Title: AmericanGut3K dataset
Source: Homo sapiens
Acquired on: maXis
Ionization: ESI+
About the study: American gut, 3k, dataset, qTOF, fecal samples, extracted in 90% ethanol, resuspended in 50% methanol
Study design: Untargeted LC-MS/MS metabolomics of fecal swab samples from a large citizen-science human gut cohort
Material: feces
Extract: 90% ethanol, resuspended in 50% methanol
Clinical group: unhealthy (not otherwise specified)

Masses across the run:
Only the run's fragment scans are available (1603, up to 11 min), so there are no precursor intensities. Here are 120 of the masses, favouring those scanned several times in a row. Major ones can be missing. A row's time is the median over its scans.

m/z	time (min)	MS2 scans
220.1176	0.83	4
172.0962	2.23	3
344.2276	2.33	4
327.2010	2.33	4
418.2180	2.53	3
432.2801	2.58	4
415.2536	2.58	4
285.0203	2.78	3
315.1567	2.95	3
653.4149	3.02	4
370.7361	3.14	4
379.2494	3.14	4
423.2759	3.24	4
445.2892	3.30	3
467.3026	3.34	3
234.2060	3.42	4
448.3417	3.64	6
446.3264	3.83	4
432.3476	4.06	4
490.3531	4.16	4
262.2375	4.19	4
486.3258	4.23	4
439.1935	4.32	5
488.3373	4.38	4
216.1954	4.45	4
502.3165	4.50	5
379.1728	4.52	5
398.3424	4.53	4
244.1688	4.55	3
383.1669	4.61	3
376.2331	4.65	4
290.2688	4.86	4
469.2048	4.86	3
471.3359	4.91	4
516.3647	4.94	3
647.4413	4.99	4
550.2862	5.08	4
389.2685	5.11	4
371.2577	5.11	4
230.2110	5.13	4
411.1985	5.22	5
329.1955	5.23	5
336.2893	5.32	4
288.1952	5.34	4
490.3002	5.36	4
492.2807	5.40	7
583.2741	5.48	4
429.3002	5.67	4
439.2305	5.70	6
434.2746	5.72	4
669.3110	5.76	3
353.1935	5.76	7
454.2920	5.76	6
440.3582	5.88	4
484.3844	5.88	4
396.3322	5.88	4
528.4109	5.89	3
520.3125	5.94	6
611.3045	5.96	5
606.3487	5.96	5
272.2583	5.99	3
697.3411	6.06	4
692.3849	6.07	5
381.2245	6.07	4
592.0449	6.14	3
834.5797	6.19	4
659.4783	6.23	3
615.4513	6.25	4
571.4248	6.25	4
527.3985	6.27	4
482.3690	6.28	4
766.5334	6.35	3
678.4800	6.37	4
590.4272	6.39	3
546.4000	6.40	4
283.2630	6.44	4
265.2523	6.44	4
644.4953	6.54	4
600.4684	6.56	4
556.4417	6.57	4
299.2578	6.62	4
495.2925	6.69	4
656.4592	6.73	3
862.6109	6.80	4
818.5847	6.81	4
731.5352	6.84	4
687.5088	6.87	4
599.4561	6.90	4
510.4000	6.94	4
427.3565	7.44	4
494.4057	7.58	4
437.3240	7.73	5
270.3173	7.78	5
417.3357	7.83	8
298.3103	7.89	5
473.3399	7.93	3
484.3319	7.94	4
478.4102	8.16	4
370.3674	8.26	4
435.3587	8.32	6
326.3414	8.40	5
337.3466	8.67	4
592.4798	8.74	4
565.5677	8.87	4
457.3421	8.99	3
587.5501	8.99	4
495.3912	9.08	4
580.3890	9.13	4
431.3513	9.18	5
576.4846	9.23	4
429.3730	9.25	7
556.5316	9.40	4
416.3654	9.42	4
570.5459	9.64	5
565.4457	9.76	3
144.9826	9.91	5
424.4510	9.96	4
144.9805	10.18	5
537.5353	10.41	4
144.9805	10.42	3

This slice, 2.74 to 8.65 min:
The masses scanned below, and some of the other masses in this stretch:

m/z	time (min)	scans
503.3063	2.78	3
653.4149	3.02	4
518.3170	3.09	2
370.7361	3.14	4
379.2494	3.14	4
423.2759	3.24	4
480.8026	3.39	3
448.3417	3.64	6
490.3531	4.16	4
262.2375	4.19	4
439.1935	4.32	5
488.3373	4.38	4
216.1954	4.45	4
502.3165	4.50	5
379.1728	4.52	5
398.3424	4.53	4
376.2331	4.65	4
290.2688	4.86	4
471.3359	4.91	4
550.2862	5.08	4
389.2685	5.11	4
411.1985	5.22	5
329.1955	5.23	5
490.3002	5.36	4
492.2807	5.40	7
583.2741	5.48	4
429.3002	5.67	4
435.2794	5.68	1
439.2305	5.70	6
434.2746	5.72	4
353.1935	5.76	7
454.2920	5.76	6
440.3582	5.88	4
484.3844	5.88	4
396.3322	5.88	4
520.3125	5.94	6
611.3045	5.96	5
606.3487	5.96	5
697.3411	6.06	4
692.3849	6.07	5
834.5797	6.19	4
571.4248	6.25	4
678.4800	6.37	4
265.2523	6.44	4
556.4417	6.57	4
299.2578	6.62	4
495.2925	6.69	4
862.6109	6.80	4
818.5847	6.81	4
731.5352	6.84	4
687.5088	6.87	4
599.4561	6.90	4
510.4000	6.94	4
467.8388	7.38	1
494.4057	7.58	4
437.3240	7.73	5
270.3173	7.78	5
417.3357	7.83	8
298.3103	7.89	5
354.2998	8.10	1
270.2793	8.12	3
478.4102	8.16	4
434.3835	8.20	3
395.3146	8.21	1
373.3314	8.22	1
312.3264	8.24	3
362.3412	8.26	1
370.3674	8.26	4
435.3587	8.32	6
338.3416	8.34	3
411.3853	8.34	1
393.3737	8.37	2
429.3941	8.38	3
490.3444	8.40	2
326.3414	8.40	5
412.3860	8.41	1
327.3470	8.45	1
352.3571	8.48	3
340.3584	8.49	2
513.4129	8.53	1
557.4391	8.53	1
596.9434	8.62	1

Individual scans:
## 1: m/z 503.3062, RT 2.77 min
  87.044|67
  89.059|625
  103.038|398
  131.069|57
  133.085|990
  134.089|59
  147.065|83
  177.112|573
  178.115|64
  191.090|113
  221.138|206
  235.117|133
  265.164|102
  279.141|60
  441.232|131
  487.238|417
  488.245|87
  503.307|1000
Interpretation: C22H46O12, [M+H]+: undecaethylene glycol or an isomer (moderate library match). OCCOCCOCCOCCOCCOCCOCCOCCOCCOCCOCCO. Class: Organic oxygen compounds / Organooxygen compounds.
Peak formulas, by exact mass:
- 87.044 C4H7O2+
- 89.059 C4H9O2+
- 133.085 C6H13O3+
- 177.112 C8H17O4+
- 221.138 C10H21O5+
- 265.164 C12H25O6+
- 503.307 precursor

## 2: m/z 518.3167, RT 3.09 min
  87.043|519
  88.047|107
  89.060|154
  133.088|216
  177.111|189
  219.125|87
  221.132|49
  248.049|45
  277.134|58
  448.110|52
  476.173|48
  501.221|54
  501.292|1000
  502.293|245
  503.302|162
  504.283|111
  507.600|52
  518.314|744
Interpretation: Ion formula C22H48NO12+; adduct and structure open.
Peak formulas, by exact mass:
- 87.043 C4H7O2+
- 89.060 C4H9O2+
- 177.111 C8H17O4+
- 221.132 C17H17+
- 501.292 C22H45O12+
- 518.314 precursor

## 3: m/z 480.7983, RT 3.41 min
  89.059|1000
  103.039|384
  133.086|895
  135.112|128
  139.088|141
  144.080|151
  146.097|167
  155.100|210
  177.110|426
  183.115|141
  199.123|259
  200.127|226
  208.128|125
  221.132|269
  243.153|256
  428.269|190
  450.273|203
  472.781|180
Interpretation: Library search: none. Formula: undetermined. By mass alone: 146.097 C10H12N+, 144.080 C10H10N+, 135.112 C5H15N2O2+, 133.086 C6H13O3+, 103.039 C4H7O3+, 89.059 C4H9O2+. Often a marker: 133.086 (polyethylene glycol unit), 89.059 (polyethylene glycol unit); isomers are possible.

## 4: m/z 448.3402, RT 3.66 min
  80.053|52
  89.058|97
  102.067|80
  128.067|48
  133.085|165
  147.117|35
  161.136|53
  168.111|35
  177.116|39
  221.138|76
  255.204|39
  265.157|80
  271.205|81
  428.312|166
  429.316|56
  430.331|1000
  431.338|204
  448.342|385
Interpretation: Ion formula C27H46NO4+; adduct and structure open. Class: Steroids and steroid derivatives.
Peak formulas, by exact mass:
- 271.205 C19H27O+
- 430.331 C27H44NO3+
- 431.338 C27H45NO3+•
- 448.342 precursor

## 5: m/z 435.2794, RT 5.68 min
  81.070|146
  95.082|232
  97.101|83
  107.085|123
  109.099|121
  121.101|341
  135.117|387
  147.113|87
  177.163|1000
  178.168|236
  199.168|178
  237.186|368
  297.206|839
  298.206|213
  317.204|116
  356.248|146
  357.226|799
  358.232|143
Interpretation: Likely formula C21H36O8 ([M+NH4]+, ion C21H40NO8+). The selected precursor is its M+1 isotope peak.

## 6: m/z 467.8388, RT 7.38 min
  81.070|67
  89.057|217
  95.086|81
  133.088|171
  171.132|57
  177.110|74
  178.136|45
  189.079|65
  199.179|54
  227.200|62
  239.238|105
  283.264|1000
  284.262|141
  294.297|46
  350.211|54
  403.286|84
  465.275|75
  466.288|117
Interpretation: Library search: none. Formula: undetermined. By mass alone: 95.086 C7H11+, 81.070 C6H9+.

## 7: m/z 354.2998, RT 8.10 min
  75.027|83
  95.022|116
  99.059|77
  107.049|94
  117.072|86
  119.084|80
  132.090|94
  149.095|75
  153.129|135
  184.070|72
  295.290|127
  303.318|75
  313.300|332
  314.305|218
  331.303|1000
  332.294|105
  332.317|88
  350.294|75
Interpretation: Best ion formula, uncertain: C21H40NO3+. Some main peaks are unassigned, so the spectrum may be mixed.

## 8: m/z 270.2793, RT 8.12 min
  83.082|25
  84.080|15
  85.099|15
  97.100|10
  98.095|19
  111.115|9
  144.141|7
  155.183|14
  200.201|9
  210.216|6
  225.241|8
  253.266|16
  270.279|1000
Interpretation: Best ion formula, uncertain: C17H36NO+.

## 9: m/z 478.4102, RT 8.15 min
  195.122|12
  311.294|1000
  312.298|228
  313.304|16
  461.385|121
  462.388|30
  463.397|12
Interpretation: Ion formula C26H56NO6+; adduct and structure open. Some main peaks are unassigned, so the spectrum may be mixed.

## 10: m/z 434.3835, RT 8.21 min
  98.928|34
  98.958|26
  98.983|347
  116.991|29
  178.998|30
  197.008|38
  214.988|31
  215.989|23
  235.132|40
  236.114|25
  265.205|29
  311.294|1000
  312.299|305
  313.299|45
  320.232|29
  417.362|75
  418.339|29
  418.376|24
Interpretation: Ion formula C24H52NO5+; adduct and structure open. Some main peaks are unassigned, so the spectrum may be mixed.

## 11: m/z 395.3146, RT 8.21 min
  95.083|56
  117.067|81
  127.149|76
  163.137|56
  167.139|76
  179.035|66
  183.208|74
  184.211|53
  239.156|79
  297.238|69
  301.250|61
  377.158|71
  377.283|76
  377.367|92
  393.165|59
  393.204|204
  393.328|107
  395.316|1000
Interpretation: Best ion formula, uncertain: C24H43O4+. This scan alone may not settle the call.

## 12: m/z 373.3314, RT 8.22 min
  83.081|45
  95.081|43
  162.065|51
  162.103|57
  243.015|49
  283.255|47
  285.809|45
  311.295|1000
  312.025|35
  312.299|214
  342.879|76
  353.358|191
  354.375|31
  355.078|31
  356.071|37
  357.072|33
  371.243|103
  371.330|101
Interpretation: [M+H]+ of C22H44O4; probably 2-(2-hydroxyethoxy)ethyl octadecanoate, CCCCCCCCCCCCCCCCCC(=O)OCCOCCO or a near isomer. Class: Fatty Acyls. This scan alone may not settle the call.
Peak formulas, by exact mass:
- 311.295 C20H39O2+

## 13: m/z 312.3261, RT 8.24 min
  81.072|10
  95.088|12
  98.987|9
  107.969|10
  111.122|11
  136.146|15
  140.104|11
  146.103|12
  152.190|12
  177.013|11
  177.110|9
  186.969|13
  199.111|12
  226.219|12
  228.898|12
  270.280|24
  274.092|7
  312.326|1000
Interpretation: Best ion formula, uncertain: C20H42NO+.

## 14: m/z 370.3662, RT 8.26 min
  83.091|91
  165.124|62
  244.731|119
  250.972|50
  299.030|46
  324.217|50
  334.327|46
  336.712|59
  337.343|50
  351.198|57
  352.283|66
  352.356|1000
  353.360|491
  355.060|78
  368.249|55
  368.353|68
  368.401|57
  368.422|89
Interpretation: Best ion formula, uncertain: C23H48NO2+. This scan alone may not settle the call.
Peak formulas, by exact mass:
- 352.356 C23H46NO+

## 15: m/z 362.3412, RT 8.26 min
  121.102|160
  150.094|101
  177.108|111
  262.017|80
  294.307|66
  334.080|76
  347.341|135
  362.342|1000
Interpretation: Ion formula C24H44NO+; adduct and structure open.

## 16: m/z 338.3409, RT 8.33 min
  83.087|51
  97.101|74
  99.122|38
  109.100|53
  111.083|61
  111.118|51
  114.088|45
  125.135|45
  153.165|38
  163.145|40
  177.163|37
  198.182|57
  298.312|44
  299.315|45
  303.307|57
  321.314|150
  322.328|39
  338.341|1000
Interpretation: Ion formula C22H44NO+; adduct and structure open. This scan alone may not settle the call.

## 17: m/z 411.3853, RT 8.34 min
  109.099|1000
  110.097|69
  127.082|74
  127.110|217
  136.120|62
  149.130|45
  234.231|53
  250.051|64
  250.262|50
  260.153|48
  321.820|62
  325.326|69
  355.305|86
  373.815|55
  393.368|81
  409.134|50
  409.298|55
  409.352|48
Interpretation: Ion formula C26H51O3+; adduct and structure open. This scan alone may not settle the call. Some main peaks are unassigned, so the spectrum may be mixed.

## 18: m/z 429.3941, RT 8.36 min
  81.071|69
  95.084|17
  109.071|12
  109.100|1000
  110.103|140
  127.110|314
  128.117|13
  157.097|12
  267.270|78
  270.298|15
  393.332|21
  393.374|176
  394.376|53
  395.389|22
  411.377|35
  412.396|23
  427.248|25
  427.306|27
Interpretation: Ion formula C26H53O4+; adduct and structure open. This scan alone may not settle the call.
Peak formulas, by exact mass:
- 81.071 C6H9+
- 109.100 C8H13+
- 393.374 C26H49O2+

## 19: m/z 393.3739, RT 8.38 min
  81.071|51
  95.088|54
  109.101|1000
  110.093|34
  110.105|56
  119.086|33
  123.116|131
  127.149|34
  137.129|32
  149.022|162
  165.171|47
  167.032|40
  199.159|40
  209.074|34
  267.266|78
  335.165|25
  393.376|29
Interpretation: Best ion formula, uncertain: C26H49O2+. This scan alone may not settle the call.
Peak formulas, by exact mass:
- 81.071 C6H9+
- 109.101 C8H13+
- 123.116 C9H15+
- 393.376 precursor

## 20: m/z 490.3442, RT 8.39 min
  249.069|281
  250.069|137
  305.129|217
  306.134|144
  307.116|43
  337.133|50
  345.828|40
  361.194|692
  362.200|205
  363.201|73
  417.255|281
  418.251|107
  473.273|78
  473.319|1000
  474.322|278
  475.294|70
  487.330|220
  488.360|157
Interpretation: Best ion formula, uncertain: C31H44N3O2+. This scan alone may not settle the call.

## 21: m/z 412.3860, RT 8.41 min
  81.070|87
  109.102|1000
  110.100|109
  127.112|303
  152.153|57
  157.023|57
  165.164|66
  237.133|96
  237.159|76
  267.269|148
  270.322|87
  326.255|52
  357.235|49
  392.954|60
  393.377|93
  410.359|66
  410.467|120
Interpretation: Best ion formula, uncertain: C26H51O3+. The selected precursor is its M+1 isotope peak.

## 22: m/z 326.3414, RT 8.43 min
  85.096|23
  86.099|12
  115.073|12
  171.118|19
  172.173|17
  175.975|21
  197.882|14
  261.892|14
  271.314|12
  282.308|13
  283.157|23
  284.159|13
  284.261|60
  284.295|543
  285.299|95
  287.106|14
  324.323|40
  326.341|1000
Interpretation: Best ion formula, uncertain: C21H44NO+.
Chance of each structure for C21H43NO [M+H]+:
- N-propan-2-yloctadecanamide, CCCCCCCCCCCCCCCCCC(=O)NC(C)C (0.12)
- 16-methyl-N-propan-2-ylheptadecanamide, CC(C)CCCCCCCCCCCCCCC(=O)NC(C)C (0.10)
- other (0.78)
Peak formulas, by exact mass:
- 284.295 C18H38NO+
- 326.341 precursor

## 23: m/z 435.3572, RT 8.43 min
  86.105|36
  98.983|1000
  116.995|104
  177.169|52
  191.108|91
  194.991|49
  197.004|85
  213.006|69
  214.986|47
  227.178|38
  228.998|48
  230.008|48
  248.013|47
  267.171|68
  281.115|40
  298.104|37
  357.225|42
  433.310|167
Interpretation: Likely formula C24H51O4P ([M+H]+, ion C24H52O4P+). Class: Organic phosphoric acids and derivatives. This scan alone may not settle the call.
Chance of each structure for C24H51O4P [M+H]+:
- Tris(2-ethylhexyl)phosphate, CCCCC(CC)COP(=O)(OCC(CC)CCCC)OCC(CC)CCCC (0.31)
- didodecyl hydrogen phosphate, CCCCCCCCCCCCOP(=O)(O)OCCCCCCCCCCCC (0.05)
- trioctyl phosphate, CCCCCCCCOP(=O)(OCCCCCCCC)OCCCCCCCC (0.03)
- other (0.61)
Peak formulas, by exact mass:
- 98.983 H4O4P+
- 267.171 C12H28O4P+

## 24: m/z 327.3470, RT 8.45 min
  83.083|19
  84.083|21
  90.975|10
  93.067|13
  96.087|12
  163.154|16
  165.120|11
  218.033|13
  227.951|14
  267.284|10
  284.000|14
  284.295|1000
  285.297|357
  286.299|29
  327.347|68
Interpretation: Best ion formula, uncertain: C21H44NO+. The selected precursor is its M+1 isotope peak.

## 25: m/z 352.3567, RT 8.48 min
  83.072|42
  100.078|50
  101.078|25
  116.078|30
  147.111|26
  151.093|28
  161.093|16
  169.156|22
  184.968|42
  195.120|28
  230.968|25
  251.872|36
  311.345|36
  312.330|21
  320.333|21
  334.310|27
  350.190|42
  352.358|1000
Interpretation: Best ion formula, uncertain: C23H46NO+. This scan alone may not settle the call.

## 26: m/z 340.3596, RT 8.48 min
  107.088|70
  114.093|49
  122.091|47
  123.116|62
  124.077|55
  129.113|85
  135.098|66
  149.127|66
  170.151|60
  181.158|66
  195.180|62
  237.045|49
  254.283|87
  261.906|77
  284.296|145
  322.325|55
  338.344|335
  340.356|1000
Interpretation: Best ion formula, uncertain: C22H46NO+. This scan alone may not settle the call.

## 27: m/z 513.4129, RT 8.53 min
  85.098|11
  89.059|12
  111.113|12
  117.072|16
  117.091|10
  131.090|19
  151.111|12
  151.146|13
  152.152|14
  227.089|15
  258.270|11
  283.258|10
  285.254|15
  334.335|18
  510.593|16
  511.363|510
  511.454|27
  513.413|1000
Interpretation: Best ion formula, uncertain: C28H58NaO6+. This ion alone may not settle the call.

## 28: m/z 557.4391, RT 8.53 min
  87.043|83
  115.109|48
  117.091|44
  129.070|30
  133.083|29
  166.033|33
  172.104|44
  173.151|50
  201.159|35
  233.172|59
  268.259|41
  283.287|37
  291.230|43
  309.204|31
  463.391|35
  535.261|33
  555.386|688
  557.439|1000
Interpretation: Best ion formula, uncertain: C30H62NaO7+. This ion alone may not settle the call.

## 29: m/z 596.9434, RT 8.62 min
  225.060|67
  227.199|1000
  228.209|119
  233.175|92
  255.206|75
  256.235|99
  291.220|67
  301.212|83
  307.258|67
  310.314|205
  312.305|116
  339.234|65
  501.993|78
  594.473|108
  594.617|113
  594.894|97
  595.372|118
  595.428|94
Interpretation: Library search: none. Formula: undetermined.

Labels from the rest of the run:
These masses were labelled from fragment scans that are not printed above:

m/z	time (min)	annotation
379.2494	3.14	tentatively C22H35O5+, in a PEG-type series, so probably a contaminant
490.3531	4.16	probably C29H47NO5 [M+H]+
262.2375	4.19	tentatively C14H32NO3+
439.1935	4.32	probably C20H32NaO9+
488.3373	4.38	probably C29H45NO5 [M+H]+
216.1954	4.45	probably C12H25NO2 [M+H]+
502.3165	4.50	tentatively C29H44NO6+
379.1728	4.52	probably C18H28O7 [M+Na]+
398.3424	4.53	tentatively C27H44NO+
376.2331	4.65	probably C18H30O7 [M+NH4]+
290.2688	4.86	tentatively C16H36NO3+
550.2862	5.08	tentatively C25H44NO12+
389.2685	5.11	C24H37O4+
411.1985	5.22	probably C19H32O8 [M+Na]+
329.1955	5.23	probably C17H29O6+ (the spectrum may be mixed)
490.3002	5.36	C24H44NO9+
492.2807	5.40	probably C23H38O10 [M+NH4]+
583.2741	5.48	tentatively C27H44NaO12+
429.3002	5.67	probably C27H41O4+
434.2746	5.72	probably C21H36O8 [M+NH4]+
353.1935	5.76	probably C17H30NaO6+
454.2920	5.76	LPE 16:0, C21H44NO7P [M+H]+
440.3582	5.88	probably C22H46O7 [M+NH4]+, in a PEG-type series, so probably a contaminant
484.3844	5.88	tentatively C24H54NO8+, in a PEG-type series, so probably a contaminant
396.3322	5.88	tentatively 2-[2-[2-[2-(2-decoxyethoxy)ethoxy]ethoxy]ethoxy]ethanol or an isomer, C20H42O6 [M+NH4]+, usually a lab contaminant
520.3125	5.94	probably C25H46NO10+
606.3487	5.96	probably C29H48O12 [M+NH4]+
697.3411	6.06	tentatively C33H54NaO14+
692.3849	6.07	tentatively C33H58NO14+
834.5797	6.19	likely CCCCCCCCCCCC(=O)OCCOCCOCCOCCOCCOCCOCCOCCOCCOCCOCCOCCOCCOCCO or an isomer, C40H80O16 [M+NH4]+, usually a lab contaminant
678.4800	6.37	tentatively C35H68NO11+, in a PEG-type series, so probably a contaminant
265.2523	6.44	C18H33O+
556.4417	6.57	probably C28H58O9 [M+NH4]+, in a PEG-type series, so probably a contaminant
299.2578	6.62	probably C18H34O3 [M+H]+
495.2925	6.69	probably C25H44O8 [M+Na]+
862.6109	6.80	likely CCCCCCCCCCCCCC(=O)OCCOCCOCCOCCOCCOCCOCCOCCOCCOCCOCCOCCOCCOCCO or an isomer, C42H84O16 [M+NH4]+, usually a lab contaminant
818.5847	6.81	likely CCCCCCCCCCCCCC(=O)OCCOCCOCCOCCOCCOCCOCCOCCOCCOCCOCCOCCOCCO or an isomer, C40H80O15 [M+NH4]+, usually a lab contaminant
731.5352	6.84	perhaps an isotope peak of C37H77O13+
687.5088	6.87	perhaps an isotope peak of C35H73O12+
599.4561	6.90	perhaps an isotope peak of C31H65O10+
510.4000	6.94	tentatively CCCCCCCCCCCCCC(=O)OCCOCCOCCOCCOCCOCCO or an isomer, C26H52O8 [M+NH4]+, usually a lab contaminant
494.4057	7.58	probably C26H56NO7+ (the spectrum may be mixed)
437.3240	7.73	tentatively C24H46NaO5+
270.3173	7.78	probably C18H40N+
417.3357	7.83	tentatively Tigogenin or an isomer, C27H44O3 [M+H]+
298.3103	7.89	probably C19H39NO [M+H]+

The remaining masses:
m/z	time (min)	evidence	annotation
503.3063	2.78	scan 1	tentatively undecaethylene glycol or an isomer, C22H46O12 [M+H]+, usually a lab contaminant
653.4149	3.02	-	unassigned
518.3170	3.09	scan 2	C22H48NO12+
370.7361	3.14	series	probably an ethoxylated polymer, one of a series with steps of C2H4O
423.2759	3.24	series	probably an ethoxylated polymer, one of a series with steps of C2H4O
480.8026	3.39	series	probably an ethoxylated polymer, one of a series with steps of C2H4O
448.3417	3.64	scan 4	C27H46NO4+
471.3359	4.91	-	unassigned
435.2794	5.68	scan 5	perhaps an isotope peak of C21H40NO8+
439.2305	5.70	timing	probably [M+Na]+ of the molecule that gives 434.2746 (C21H36O8)
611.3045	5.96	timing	probably [M+Na]+ of the molecule that gives 606.3487 (C29H48O12)
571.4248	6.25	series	probably an ethoxylated polymer, one of a series with steps of C2H4O
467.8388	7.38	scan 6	unassigned
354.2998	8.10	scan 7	tentatively C21H40NO3+ (the spectrum may be mixed)
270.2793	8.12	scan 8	tentatively C17H36NO+
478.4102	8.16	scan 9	probably C26H56NO6+ (the spectrum may be mixed)
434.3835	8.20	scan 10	probably C24H52NO5+ (the spectrum may be mixed)
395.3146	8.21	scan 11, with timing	tentatively C24H43O4+, though it may just be [M+Na]+ of the molecule that gives 373.3314 (likely 2-(2-hydroxyethoxy)ethyl octadecanoate or an isomer), usually a lab contaminant
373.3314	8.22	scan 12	likely 2-(2-hydroxyethoxy)ethyl octadecanoate or an isomer, C22H44O4 [M+H]+, usually a lab contaminant
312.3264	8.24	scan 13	tentatively C20H42NO+
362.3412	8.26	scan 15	probably C24H44NO+
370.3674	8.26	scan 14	tentatively C23H48NO2+
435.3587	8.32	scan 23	probably C24H51O4P [M+H]+
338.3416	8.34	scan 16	probably C22H44NO+
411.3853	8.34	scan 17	probably C26H51O3+ (the spectrum may be mixed)
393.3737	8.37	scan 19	tentatively C26H49O2+
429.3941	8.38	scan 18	probably C26H53O4+
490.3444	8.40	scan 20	tentatively C31H44N3O2+
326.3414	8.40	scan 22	tentatively C21H44NO+
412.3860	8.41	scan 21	perhaps an isotope peak of C26H51O3+
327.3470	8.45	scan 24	perhaps an isotope peak of C21H44NO+
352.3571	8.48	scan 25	tentatively C23H46NO+
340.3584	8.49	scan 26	tentatively C22H46NO+
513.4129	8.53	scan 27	tentatively C28H58NaO6+
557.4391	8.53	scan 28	tentatively C30H62NaO7+
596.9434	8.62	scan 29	unassigned

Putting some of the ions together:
- At 5.72 min, 2 masses probably come from one molecule, C21H36O8: 434.2746 [M+NH4]+ and 439.2305 [M+Na]+.
- At 5.96 min, 2 masses probably come from one molecule, C29H48O12: 606.3487 [M+NH4]+ and 611.3045 [M+Na]+.